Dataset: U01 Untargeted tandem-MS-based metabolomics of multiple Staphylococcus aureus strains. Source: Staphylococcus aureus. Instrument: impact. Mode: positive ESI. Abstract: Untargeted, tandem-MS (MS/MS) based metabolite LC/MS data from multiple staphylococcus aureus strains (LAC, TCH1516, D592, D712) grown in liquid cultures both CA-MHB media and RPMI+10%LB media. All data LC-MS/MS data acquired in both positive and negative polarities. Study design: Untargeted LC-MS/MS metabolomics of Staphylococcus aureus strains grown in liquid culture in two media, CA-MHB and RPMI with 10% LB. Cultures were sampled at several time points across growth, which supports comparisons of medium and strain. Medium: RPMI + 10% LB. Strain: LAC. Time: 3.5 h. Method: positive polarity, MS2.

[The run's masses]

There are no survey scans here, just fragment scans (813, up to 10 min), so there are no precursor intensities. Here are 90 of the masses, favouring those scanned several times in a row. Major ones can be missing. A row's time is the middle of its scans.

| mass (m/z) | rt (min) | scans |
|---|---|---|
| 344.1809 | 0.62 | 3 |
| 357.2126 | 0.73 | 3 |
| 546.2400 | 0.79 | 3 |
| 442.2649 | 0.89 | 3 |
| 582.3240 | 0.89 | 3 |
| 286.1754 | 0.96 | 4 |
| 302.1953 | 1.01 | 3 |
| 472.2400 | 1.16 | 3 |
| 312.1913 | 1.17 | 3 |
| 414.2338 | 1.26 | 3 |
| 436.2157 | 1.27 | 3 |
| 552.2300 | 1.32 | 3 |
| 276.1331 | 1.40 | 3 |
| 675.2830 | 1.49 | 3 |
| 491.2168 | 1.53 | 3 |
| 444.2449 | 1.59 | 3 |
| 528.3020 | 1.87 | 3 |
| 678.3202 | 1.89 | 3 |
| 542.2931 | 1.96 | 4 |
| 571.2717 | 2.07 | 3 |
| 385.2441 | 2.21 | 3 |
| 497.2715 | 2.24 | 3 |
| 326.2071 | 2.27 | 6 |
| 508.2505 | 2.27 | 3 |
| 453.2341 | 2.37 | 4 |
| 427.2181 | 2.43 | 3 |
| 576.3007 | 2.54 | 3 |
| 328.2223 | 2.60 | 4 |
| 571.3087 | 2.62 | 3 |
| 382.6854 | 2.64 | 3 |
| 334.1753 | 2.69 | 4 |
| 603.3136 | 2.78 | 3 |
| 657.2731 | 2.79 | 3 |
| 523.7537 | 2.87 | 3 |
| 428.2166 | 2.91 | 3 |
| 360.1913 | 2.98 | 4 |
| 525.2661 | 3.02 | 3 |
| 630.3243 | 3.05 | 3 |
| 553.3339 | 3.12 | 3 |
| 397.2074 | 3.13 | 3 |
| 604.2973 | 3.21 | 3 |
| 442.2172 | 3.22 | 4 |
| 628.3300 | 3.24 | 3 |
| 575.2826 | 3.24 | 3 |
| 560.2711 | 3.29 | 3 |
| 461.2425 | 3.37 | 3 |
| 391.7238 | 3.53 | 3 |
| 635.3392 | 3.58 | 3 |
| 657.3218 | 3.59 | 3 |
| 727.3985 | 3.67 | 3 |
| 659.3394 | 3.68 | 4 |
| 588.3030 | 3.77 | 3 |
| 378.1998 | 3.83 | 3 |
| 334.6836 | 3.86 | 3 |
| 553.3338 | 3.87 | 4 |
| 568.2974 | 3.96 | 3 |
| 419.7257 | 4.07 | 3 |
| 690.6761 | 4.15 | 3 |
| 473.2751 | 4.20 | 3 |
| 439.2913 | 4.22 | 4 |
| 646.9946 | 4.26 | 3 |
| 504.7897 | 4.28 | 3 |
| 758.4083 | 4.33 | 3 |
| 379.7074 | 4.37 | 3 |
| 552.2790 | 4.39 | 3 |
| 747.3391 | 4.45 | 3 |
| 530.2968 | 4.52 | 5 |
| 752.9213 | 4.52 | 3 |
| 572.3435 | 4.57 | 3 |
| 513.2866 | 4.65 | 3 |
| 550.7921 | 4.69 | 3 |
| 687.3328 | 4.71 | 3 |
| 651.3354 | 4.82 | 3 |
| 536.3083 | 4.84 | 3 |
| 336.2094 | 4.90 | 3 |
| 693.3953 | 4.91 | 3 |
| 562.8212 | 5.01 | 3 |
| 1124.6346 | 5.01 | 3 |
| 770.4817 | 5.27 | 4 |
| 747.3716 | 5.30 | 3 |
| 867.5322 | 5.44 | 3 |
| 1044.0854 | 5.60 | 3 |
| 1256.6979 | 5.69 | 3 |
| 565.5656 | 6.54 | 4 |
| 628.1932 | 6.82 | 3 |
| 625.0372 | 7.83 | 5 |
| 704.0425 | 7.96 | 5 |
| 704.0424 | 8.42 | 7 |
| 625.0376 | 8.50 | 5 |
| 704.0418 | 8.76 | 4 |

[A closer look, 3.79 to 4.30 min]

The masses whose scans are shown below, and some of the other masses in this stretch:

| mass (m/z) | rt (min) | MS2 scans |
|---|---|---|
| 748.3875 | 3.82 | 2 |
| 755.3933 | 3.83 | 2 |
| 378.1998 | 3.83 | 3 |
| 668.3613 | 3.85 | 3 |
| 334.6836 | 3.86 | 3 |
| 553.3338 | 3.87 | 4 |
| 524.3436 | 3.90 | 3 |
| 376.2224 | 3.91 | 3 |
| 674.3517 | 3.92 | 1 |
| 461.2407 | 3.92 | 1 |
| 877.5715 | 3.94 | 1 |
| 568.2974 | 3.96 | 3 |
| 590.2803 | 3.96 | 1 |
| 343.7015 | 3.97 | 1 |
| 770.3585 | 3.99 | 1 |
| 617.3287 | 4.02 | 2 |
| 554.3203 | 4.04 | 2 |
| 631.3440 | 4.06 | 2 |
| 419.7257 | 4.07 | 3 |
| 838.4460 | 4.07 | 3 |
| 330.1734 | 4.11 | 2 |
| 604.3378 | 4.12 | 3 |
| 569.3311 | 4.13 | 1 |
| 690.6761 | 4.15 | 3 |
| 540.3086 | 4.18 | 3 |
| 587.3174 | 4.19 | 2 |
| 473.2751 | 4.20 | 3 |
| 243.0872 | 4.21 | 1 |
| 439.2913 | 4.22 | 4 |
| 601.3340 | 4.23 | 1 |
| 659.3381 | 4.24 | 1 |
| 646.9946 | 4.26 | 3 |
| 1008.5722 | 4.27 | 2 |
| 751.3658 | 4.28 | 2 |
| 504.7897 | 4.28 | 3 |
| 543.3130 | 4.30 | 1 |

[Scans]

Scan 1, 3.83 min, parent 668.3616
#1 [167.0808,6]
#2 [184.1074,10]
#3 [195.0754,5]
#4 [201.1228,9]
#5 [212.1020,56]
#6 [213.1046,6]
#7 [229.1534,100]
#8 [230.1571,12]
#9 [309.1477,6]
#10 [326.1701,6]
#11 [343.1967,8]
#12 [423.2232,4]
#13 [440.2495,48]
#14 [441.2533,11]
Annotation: Likely formula C30H49N7O10 ([M+H]+, ion C30H50N7O10+). Class: Peptidomimetics.
Assigned peaks:
229.1534: C11H21N2O3+
212.1020: C9H14N3O3+
201.1228: C9H17N2O3+
195.0754: C9H11N2O3+
184.1074: C8H14N3O2+
167.0808: C8H11N2O2+

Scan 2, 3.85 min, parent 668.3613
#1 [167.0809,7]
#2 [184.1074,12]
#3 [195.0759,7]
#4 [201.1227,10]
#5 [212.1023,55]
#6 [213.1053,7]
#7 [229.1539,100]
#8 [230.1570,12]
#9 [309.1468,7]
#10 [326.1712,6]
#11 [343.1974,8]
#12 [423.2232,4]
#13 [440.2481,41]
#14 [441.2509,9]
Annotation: Likely formula C30H49N7O10 ([M+H]+, ion C30H50N7O10+). Class: Peptidomimetics.
Assigned peaks:
309.1468: C20H21O3+
229.1539: C11H21N2O3+
212.1023: C9H14N3O3+
201.1227: C9H17N2O3+
195.0759: C9H11N2O3+
184.1074: C8H14N3O2+
167.0809: C8H11N2O2+

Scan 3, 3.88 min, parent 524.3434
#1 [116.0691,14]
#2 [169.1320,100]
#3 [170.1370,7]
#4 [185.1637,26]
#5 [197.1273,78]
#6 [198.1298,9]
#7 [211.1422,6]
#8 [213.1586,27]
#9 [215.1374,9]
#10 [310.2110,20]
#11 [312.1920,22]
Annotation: Likely formula C26H45N5O6 ([M+H]+, ion C26H46N5O6+). Class: Polypeptides.
Ranked candidates for C26H45N5O6 [M+H]+:
CC(C)CC(NC(=O)C(N)C(C)C)C(=O)N1CCCC1C(=O)NC(C(=O)N1CCCC1C(=O)O)C(C)C 0.45
CCC(C)C(NC(=O)C(N)C(C)C)C(=O)N1CCCC1C(=O)NC(C(=O)N1CCCC1C(=O)O)C(C)C (in silico) 0.05
none of these 0.50
Assigned peaks:
312.1920: C15H26N3O4+
310.2110: C16H28N3O3+
215.1374: C10H19N2O3+
213.1586: C11H21N2O2+
211.1422: C11H19N2O2+
197.1273: C10H17N2O2+
185.1637: C10H21N2O+
169.1320: C9H17N2O+
116.0691: C5H10NO2+

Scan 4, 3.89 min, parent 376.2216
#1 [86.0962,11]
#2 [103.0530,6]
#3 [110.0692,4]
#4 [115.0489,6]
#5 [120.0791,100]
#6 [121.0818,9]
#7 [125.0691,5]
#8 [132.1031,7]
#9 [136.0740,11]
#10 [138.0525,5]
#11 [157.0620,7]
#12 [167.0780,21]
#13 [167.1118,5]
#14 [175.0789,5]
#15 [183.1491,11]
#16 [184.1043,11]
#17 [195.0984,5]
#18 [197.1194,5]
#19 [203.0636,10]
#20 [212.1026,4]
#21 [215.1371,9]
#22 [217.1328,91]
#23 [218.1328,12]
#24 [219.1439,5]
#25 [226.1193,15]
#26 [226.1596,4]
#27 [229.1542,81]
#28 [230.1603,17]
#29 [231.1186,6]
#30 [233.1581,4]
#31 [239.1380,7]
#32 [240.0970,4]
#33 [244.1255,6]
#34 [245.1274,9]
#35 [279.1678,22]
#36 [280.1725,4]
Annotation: Likely formula C20H29N3O4 ([M+H]+, ion C20H30N3O4+).
Assigned peaks:
279.1678: C15H23N2O3+ (C5H7NO lost)
245.1274: C14H17N2O2+
244.1255: C10H18N3O4+
240.0970: C10H14N3O4+
239.1380: C12H19N2O3+
229.1542: C11H21N2O3+
226.1193: C15H16NO+
217.1328: C13H17N2O+
215.1371: C10H19N2O3+
212.1026: C9H14N3O3+
183.1491: C10H19N2O+
136.0740: C8H10NO+
125.0691: C6H9N2O+
120.0791: C8H10N+
115.0489: C4H7N2O2+
110.0692: C5H8N3+
103.0530: C8H7+
86.0962: C5H12N+

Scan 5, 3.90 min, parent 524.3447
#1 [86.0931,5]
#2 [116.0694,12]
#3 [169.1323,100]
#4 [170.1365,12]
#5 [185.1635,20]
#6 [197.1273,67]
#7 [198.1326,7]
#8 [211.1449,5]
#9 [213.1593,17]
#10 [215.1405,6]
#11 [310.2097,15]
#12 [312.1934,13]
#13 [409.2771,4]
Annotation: Likely formula C26H45N5O6 ([M+H]+, ion C26H46N5O6+). Class: Polypeptides.
Ranked candidates for C26H45N5O6 [M+H]+:
CC(C)CC(NC(=O)C(N)C(C)C)C(=O)N1CCCC1C(=O)NC(C(=O)N1CCCC1C(=O)O)C(C)C 0.45
CCC(C)C(NC(=O)C(N)C(C)C)C(=O)N1CCCC1C(=O)NC(C(=O)N1CCCC1C(=O)O)C(C)C (in silico) 0.05
none of these 0.50
Assigned peaks:
409.2771: C21H37N4O4+
310.2097: C16H28N3O3+
213.1593: C11H21N2O2+
211.1449: C16H19+
197.1273: C10H17N2O2+
185.1635: C10H21N2O+
169.1323: C9H17N2O+
116.0694: C5H10NO2+

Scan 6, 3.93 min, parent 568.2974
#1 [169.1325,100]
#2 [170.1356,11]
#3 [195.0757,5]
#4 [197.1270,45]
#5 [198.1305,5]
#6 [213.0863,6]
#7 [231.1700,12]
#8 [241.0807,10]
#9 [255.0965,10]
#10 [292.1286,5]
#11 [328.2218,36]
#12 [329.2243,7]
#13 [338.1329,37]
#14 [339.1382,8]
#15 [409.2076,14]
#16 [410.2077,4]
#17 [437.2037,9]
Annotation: Likely formula C26H41N5O9 ([M+H]+, ion C26H42N5O9+). Class: Polypeptides.
Ranked candidates for C26H41N5O9 [M+H]+:
CC(C)CC(NC(=O)C(NC(=O)C1CCCN1C(=O)C(CCC(=O)O)NC(=O)C1CCC(=O)N1)C(C)C)C(=O)O (in silico) 0.08
CCC(C)C(NC(=O)C(NC(=O)C1CCCN1C(=O)C(CCC(=O)O)NC(=O)C1CCC(=O)N1)C(C)C)C(=O)O (in silico) 0.03
none of these 0.89
Assigned peaks:
338.1329: C15H20N3O6+
328.2218: C16H30N3O4+
255.0965: C11H15N2O5+
241.0807: C10H13N2O5+
231.1700: C11H23N2O3+
213.0863: C9H13N2O4+
197.1270: C10H17N2O2+
195.0757: C9H11N2O3+
169.1325: C9H17N2O+

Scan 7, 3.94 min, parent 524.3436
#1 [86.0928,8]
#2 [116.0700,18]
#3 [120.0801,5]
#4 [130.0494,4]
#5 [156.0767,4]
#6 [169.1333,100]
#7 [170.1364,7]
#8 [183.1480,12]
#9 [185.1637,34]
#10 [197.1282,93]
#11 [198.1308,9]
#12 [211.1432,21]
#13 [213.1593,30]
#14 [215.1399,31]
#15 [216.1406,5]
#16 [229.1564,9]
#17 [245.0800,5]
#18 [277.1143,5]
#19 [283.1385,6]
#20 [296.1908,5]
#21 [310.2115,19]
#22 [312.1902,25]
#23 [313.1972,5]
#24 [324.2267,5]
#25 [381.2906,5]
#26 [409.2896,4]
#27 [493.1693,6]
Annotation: Likely formula C26H45N5O6 ([M+H]+, ion C26H46N5O6+). Class: Polypeptides.
Ranked candidates for C26H45N5O6 [M+H]+:
CC(C)CC(NC(=O)C(N)C(C)C)C(=O)N1CCCC1C(=O)NC(C(=O)N1CCCC1C(=O)O)C(C)C 0.45
CCC(C)C(NC(=O)C(N)C(C)C)C(=O)N1CCCC1C(=O)NC(C(=O)N1CCCC1C(=O)O)C(C)C (in silico) 0.05
none of these 0.50
Assigned peaks:
324.2267: C17H30N3O3+
313.1972: C17H29O5+
312.1902: C15H26N3O4+
310.2115: C16H28N3O3+
296.1908: C10H26N5O5+
283.1385: C12H19N4O4+
229.1564: C16H21O+
213.1593: C11H21N2O2+
211.1432: C11H19N2O2+
197.1282: C10H17N2O2+
185.1637: C10H21N2O+
183.1480: C10H19N2O+
169.1333: C9H17N2O+
156.0767: C6H10N3O2+
130.0494: C5H8NO3+
120.0801: C8H10N+
116.0700: C5H10NO2+

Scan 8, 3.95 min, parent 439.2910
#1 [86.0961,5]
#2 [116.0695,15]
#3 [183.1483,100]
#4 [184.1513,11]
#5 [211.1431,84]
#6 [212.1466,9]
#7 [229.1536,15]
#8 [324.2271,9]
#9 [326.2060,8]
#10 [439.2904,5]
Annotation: Likely formula C22H38N4O5 ([M+H]+, ion C22H39N4O5+). Class: Polypeptides.
Ranked candidates for C22H38N4O5 [M+H]+:
CC(C)CC(N)C(=O)N1CCCC1C(=O)NC(CC(C)C)C(=O)N1CCCC1C(=O)O (in silico) 0.07
CCC(C)C(N)C(=O)N1CCCC1C(=O)NC(CC(C)C)C(=O)N1CCCC1C(=O)O (in silico) 0.04
CCC(C)C(NC(=O)C1CCCN1C(=O)C(N)CC(C)C)C(=O)N1CCCC1C(=O)O (in silico) 0.03
none of these 0.86
Assigned peaks:
439.2904: precursor
326.2060: C16H28N3O4+
324.2271: C17H30N3O3+
229.1536: C11H21N2O3+
211.1431: C11H19N2O2+
183.1483: C10H19N2O+
116.0695: C5H10NO2+
86.0961: C5H12N+

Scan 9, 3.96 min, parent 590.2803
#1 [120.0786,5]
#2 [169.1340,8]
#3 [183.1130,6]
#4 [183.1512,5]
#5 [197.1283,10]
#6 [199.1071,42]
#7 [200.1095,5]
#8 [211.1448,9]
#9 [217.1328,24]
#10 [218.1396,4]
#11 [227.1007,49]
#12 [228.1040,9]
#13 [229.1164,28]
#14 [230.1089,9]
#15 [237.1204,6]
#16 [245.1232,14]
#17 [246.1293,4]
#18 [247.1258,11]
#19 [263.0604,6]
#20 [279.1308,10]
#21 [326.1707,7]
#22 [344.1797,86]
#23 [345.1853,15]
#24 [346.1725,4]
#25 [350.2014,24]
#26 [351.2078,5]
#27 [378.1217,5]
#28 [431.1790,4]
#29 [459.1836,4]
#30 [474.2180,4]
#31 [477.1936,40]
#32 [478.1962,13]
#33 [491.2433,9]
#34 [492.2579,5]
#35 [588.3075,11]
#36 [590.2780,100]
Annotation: Elutes with scan 6, and together they fit one molecule, C26H41N5O9, as [M+H]+ there and [M+Na]+ here. The ion is then C26H41N5NaO9+.
Assigned peaks:
590.2780: precursor
218.1396: C11H16N5+
217.1328: C13H17N2O+

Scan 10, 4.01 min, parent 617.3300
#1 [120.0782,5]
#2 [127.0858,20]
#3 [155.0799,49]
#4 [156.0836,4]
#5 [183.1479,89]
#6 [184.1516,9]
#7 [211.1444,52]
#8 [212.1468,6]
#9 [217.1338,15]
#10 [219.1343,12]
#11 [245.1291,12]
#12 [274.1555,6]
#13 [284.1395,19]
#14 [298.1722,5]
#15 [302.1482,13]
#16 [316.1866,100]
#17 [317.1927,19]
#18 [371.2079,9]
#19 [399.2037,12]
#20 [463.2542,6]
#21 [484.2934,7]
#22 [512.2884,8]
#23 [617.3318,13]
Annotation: Likely formula C30H44N6O8 ([M+H]+, ion C30H45N6O8+). Class: Polypeptides.
Ranked candidates for C30H44N6O8 [M+H]+:
CC(C)CC(NC(=O)C1CCCN1C(=O)C(Cc1ccccc1)NC(=O)C1CCCN1C(=O)CN)C(=O)NC(CO)C(=O)O (in silico) 0.08
CCC(C)C(NC(=O)C1CCCN1C(=O)C(Cc1ccccc1)NC(=O)C1CCCN1C(=O)CN)C(=O)NC(CO)C(=O)O (in silico) 0.08
none of these 0.84
Assigned peaks:
617.3318: precursor
302.1482: C16H20N3O3+
245.1291: C19H17+
217.1338: C13H17N2O+
211.1444: C11H19N2O2+
183.1479: C10H19N2O+
155.0799: C7H11N2O2+
127.0858: C6H11N2O+

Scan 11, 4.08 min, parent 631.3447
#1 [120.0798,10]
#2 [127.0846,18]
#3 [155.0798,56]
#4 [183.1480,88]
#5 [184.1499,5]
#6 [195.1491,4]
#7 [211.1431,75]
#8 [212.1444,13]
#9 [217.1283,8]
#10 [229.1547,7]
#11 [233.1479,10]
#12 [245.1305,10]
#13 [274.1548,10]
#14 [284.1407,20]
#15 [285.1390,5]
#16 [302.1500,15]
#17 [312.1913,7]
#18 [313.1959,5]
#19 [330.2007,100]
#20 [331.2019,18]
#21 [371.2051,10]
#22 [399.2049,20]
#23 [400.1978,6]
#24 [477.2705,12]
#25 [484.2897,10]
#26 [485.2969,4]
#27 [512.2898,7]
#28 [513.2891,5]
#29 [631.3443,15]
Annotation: Likely formula C31H46N6O8 ([M+H]+, ion C31H47N6O8+). Class: Polypeptides.
Assigned peaks:
631.3443: precursor
512.2898: C25H42N3O8+
400.1978: C20H26N5O4+
330.2007: C15H28N3O5+
284.1407: C21H18N+
245.1305: C19H17+
229.1547: C11H21N2O3+
217.1283: C8H17N4O3+
211.1431: C11H19N2O2+
195.1491: C11H19N2O+
183.1480: C10H19N2O+
155.0798: C7H11N2O2+
120.0798: C8H10N+

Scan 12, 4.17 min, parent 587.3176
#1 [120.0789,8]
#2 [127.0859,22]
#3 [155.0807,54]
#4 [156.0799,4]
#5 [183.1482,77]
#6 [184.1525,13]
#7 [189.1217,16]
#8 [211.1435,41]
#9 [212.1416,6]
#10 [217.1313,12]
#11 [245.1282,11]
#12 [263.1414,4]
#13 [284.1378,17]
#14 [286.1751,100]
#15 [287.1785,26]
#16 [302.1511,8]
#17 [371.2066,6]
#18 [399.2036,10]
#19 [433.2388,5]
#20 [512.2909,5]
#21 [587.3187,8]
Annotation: Likely formula C29H42N6O7 ([M+H]+, ion C29H43N6O7+). Class: Polypeptides.
Assigned peaks:
587.3187: precursor
302.1511: C21H20NO+
286.1751: C13H24N3O4+
284.1378: C16H18N3O2+
263.1414: C19H19O+
245.1282: C14H17N2O2+
217.1313: C13H17N2O+
212.1416: C15H18N+
211.1435: C11H19N2O2+
189.1217: C8H17N2O3+
183.1482: C10H19N2O+
156.0799: C11H10N+
155.0807: C7H11N2O2+
127.0859: C6H11N2O+
120.0789: C8H10N+

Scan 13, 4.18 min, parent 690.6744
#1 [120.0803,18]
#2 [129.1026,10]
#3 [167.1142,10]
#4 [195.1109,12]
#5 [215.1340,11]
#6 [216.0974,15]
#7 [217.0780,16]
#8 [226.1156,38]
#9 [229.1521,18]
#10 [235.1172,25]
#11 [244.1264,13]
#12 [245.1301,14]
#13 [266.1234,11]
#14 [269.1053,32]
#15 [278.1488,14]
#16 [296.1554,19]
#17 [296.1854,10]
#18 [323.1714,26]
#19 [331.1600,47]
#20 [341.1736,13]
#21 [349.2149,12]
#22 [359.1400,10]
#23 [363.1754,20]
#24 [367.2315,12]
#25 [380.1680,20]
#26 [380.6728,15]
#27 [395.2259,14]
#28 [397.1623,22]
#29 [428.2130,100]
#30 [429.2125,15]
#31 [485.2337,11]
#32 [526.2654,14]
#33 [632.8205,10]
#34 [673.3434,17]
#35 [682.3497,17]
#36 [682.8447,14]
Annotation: Small ions: 129.1026 C6H13N2O+, 120.0803 C8H10N+. Commonly read as 120.0803 (phenylalanine immonium), though other structures fit. No formula scored well. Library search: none.

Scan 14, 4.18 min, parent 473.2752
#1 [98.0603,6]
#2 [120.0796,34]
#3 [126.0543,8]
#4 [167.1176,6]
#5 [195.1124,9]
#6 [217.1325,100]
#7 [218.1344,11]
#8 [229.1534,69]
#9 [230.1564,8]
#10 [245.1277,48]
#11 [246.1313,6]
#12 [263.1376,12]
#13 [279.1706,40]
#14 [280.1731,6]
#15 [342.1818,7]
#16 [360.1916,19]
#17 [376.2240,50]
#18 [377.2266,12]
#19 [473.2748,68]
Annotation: Likely formula C25H36N4O5 ([M+H]+, ion C25H37N4O5+). Class: Polypeptides.
Assigned peaks:
473.2748: precursor
263.1376: C14H19N2O3+
245.1277: C14H17N2O2+
229.1534: C11H21N2O3+
217.1325: C13H17N2O+
195.1124: C10H15N2O2+
167.1176: C9H15N2O+
126.0543: C6H8NO2+
120.0796: C8H10N+
98.0603: C5H8NO+

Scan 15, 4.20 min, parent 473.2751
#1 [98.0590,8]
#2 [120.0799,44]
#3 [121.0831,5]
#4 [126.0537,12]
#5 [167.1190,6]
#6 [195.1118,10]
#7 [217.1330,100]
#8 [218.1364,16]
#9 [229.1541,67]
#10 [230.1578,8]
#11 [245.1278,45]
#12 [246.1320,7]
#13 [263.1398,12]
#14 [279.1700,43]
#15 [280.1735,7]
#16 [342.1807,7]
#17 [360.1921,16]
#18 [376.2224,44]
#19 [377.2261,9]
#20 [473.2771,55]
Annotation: Likely formula C25H36N4O5 ([M+H]+, ion C25H37N4O5+). Class: Polypeptides.
Assigned peaks:
473.2771: precursor
376.2224: C20H30N3O4+ (C5H7NO lost)
279.1700: C15H23N2O3+
245.1278: C14H17N2O2+
229.1541: C11H21N2O3+
217.1330: C13H17N2O+
195.1118: C10H15N2O2+
126.0537: C6H8NO2+
120.0799: C8H10N+
98.0590: C5H8NO+

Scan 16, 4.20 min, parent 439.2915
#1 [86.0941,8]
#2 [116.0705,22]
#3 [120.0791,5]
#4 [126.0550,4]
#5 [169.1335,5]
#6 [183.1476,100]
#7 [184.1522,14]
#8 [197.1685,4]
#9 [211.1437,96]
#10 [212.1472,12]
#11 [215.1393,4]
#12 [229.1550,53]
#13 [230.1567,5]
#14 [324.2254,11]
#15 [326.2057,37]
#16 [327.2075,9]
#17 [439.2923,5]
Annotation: Likely formula C22H38N4O5 ([M+H]+, ion C22H39N4O5+). Class: Polypeptides.
Ranked candidates for C22H38N4O5 [M+H]+:
CC(C)CC(N)C(=O)N1CCCC1C(=O)N1CCCC1C(=O)NC(CC(C)C)C(=O)O 0.09
CCC(C)C(N)C(=O)N1CCCC1C(=O)N1CCCC1C(=O)NC(CC(C)C)C(=O)O (in silico) 0.07
CCC(C)C(NC(=O)C1CCCN1C(=O)C1CCCN1C(=O)C(N)CC(C)C)C(=O)O (in silico) 0.04
CCC(C)C(N)C(=O)N1CCCC1C(=O)N1CCCC1C(=O)NC(C(=O)O)C(C)CC (in silico) 0.04
none of these 0.76
Assigned peaks:
439.2923: precursor
326.2057: C16H28N3O4+
324.2254: C17H30N3O3+
229.1550: C11H21N2O3+
215.1393: C10H19N2O3+
211.1437: C11H19N2O2+
183.1476: C10H19N2O+
169.1335: C9H17N2O+
126.0550: C6H8NO2+
120.0791: C8H10N+
116.0705: C5H10NO2+

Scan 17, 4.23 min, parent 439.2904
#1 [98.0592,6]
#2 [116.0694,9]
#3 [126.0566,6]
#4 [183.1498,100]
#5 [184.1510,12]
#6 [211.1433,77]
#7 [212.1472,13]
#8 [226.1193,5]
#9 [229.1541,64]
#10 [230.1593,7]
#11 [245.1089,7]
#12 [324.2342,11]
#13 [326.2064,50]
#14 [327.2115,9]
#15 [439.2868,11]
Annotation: Likely formula C22H38N4O5 ([M+H]+, ion C22H39N4O5+). Class: Polypeptides.
Ranked candidates for C22H38N4O5 [M+H]+:
CC(C)CC(N)C(=O)N1CCCC1C(=O)N1CCCC1C(=O)NC(CC(C)C)C(=O)O 0.09
CCC(C)C(N)C(=O)N1CCCC1C(=O)N1CCCC1C(=O)NC(CC(C)C)C(=O)O (in silico) 0.07
CCC(C)C(NC(=O)C1CCCN1C(=O)C1CCCN1C(=O)C(N)CC(C)C)C(=O)O (in silico) 0.04
CCC(C)C(N)C(=O)N1CCCC1C(=O)N1CCCC1C(=O)NC(C(=O)O)C(C)CC (in silico) 0.04
none of these 0.76
Assigned peaks:
439.2868: precursor
326.2064: C16H28N3O4+
229.1541: C11H21N2O3+
211.1433: C11H19N2O2+
116.0694: C5H10NO2+
98.0592: C5H8NO+

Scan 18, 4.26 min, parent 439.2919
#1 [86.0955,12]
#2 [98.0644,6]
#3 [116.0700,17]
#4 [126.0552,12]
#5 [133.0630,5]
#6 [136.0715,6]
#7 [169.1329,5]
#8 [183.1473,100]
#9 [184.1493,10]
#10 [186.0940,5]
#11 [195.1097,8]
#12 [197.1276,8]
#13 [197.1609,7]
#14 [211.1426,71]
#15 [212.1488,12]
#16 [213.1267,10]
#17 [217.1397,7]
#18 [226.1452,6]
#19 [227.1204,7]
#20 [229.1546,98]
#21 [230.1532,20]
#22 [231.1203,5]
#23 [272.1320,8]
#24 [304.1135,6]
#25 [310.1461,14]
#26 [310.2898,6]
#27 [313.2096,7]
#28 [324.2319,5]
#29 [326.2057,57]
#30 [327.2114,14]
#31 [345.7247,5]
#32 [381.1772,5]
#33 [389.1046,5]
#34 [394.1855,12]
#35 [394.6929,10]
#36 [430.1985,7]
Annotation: Likely formula C22H38N4O5 ([M+H]+, ion C22H39N4O5+). Class: Polypeptides.
Ranked candidates for C22H38N4O5 [M+H]+:
CC(C)CC(N)C(=O)N1CCCC1C(=O)N1CCCC1C(=O)NC(CC(C)C)C(=O)O 0.09
CCC(C)C(N)C(=O)N1CCCC1C(=O)N1CCCC1C(=O)NC(CC(C)C)C(=O)O (in silico) 0.07
CCC(C)C(NC(=O)C1CCCN1C(=O)C1CCCN1C(=O)C(N)CC(C)C)C(=O)O (in silico) 0.04
CCC(C)C(N)C(=O)N1CCCC1C(=O)N1CCCC1C(=O)NC(C(=O)O)C(C)CC (in silico) 0.04
none of these 0.76
Assigned peaks:
326.2057: C16H28N3O4+
313.2096: C16H29N2O4+
231.1203: C11H19O5+
230.1532: C15H20NO+
229.1546: C11H21N2O3+
213.1267: C15H17O+
211.1426: C11H19N2O2+
197.1276: C10H17N2O2+
183.1473: C10H19N2O+
169.1329: C9H17N2O+
136.0715: C3H10N3O3+
133.0630: C9H9O+
126.0552: C6H8NO2+
116.0700: C5H10NO2+
86.0955: C5H12N+

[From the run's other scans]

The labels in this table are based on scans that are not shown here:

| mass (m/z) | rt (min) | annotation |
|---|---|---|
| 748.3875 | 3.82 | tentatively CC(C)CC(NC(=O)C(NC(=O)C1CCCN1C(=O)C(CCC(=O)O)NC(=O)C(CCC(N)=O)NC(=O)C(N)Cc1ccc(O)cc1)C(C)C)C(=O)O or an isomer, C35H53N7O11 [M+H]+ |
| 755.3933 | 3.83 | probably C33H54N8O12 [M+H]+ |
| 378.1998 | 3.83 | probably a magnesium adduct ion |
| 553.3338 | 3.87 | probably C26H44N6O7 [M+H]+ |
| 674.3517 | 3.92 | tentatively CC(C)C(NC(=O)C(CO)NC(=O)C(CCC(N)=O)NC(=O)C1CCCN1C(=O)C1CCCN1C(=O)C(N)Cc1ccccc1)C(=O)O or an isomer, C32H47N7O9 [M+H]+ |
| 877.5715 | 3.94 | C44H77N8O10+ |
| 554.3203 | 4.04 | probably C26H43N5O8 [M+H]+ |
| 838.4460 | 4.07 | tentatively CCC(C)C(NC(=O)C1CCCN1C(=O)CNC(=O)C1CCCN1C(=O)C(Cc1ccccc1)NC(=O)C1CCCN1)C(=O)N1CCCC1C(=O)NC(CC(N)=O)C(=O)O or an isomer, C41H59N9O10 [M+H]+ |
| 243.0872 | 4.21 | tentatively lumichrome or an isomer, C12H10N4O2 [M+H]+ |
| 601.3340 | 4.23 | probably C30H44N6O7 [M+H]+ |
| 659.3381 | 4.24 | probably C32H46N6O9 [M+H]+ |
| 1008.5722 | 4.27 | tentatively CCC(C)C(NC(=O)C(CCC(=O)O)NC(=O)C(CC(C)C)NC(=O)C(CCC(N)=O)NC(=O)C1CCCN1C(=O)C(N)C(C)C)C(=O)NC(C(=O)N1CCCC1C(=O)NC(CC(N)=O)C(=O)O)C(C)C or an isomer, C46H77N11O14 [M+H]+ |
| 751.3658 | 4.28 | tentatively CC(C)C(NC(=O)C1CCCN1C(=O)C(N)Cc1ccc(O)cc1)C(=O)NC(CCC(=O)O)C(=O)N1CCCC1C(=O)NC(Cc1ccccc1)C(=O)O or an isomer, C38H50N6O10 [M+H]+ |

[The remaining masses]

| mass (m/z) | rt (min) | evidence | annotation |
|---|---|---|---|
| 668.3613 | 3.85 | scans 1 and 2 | probably C30H49N7O10 [M+H]+ |
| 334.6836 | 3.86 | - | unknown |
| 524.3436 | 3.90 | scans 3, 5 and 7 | probably C26H45N5O6 [M+H]+ |
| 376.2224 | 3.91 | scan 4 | probably C20H29N3O4 [M+H]+ |
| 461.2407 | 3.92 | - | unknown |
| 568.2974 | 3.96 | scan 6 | probably C26H41N5O9 [M+H]+ |
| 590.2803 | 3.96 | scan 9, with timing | probably [M+Na]+ of the molecule that gives 568.2974 (C26H41N5O9) |
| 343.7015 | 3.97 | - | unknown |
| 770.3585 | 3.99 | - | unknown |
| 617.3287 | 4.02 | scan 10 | probably C30H44N6O8 [M+H]+ |
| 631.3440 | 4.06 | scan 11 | probably C31H46N6O8 [M+H]+ |
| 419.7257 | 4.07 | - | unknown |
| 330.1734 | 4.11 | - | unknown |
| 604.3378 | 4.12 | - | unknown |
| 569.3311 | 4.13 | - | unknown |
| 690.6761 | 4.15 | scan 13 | unknown |
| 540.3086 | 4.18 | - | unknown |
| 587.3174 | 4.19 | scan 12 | probably C29H42N6O7 [M+H]+ |
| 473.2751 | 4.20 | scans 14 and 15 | probably C25H36N4O5 [M+H]+ |
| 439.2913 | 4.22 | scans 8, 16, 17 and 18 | probably C22H38N4O5 [M+H]+ |
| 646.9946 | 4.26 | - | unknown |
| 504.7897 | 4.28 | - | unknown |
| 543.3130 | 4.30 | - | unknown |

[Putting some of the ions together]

- At 3.96 min, 2 masses probably come from one molecule, C26H41N5O9: 568.2974 [M+H]+ and 590.2803 [M+Na]+.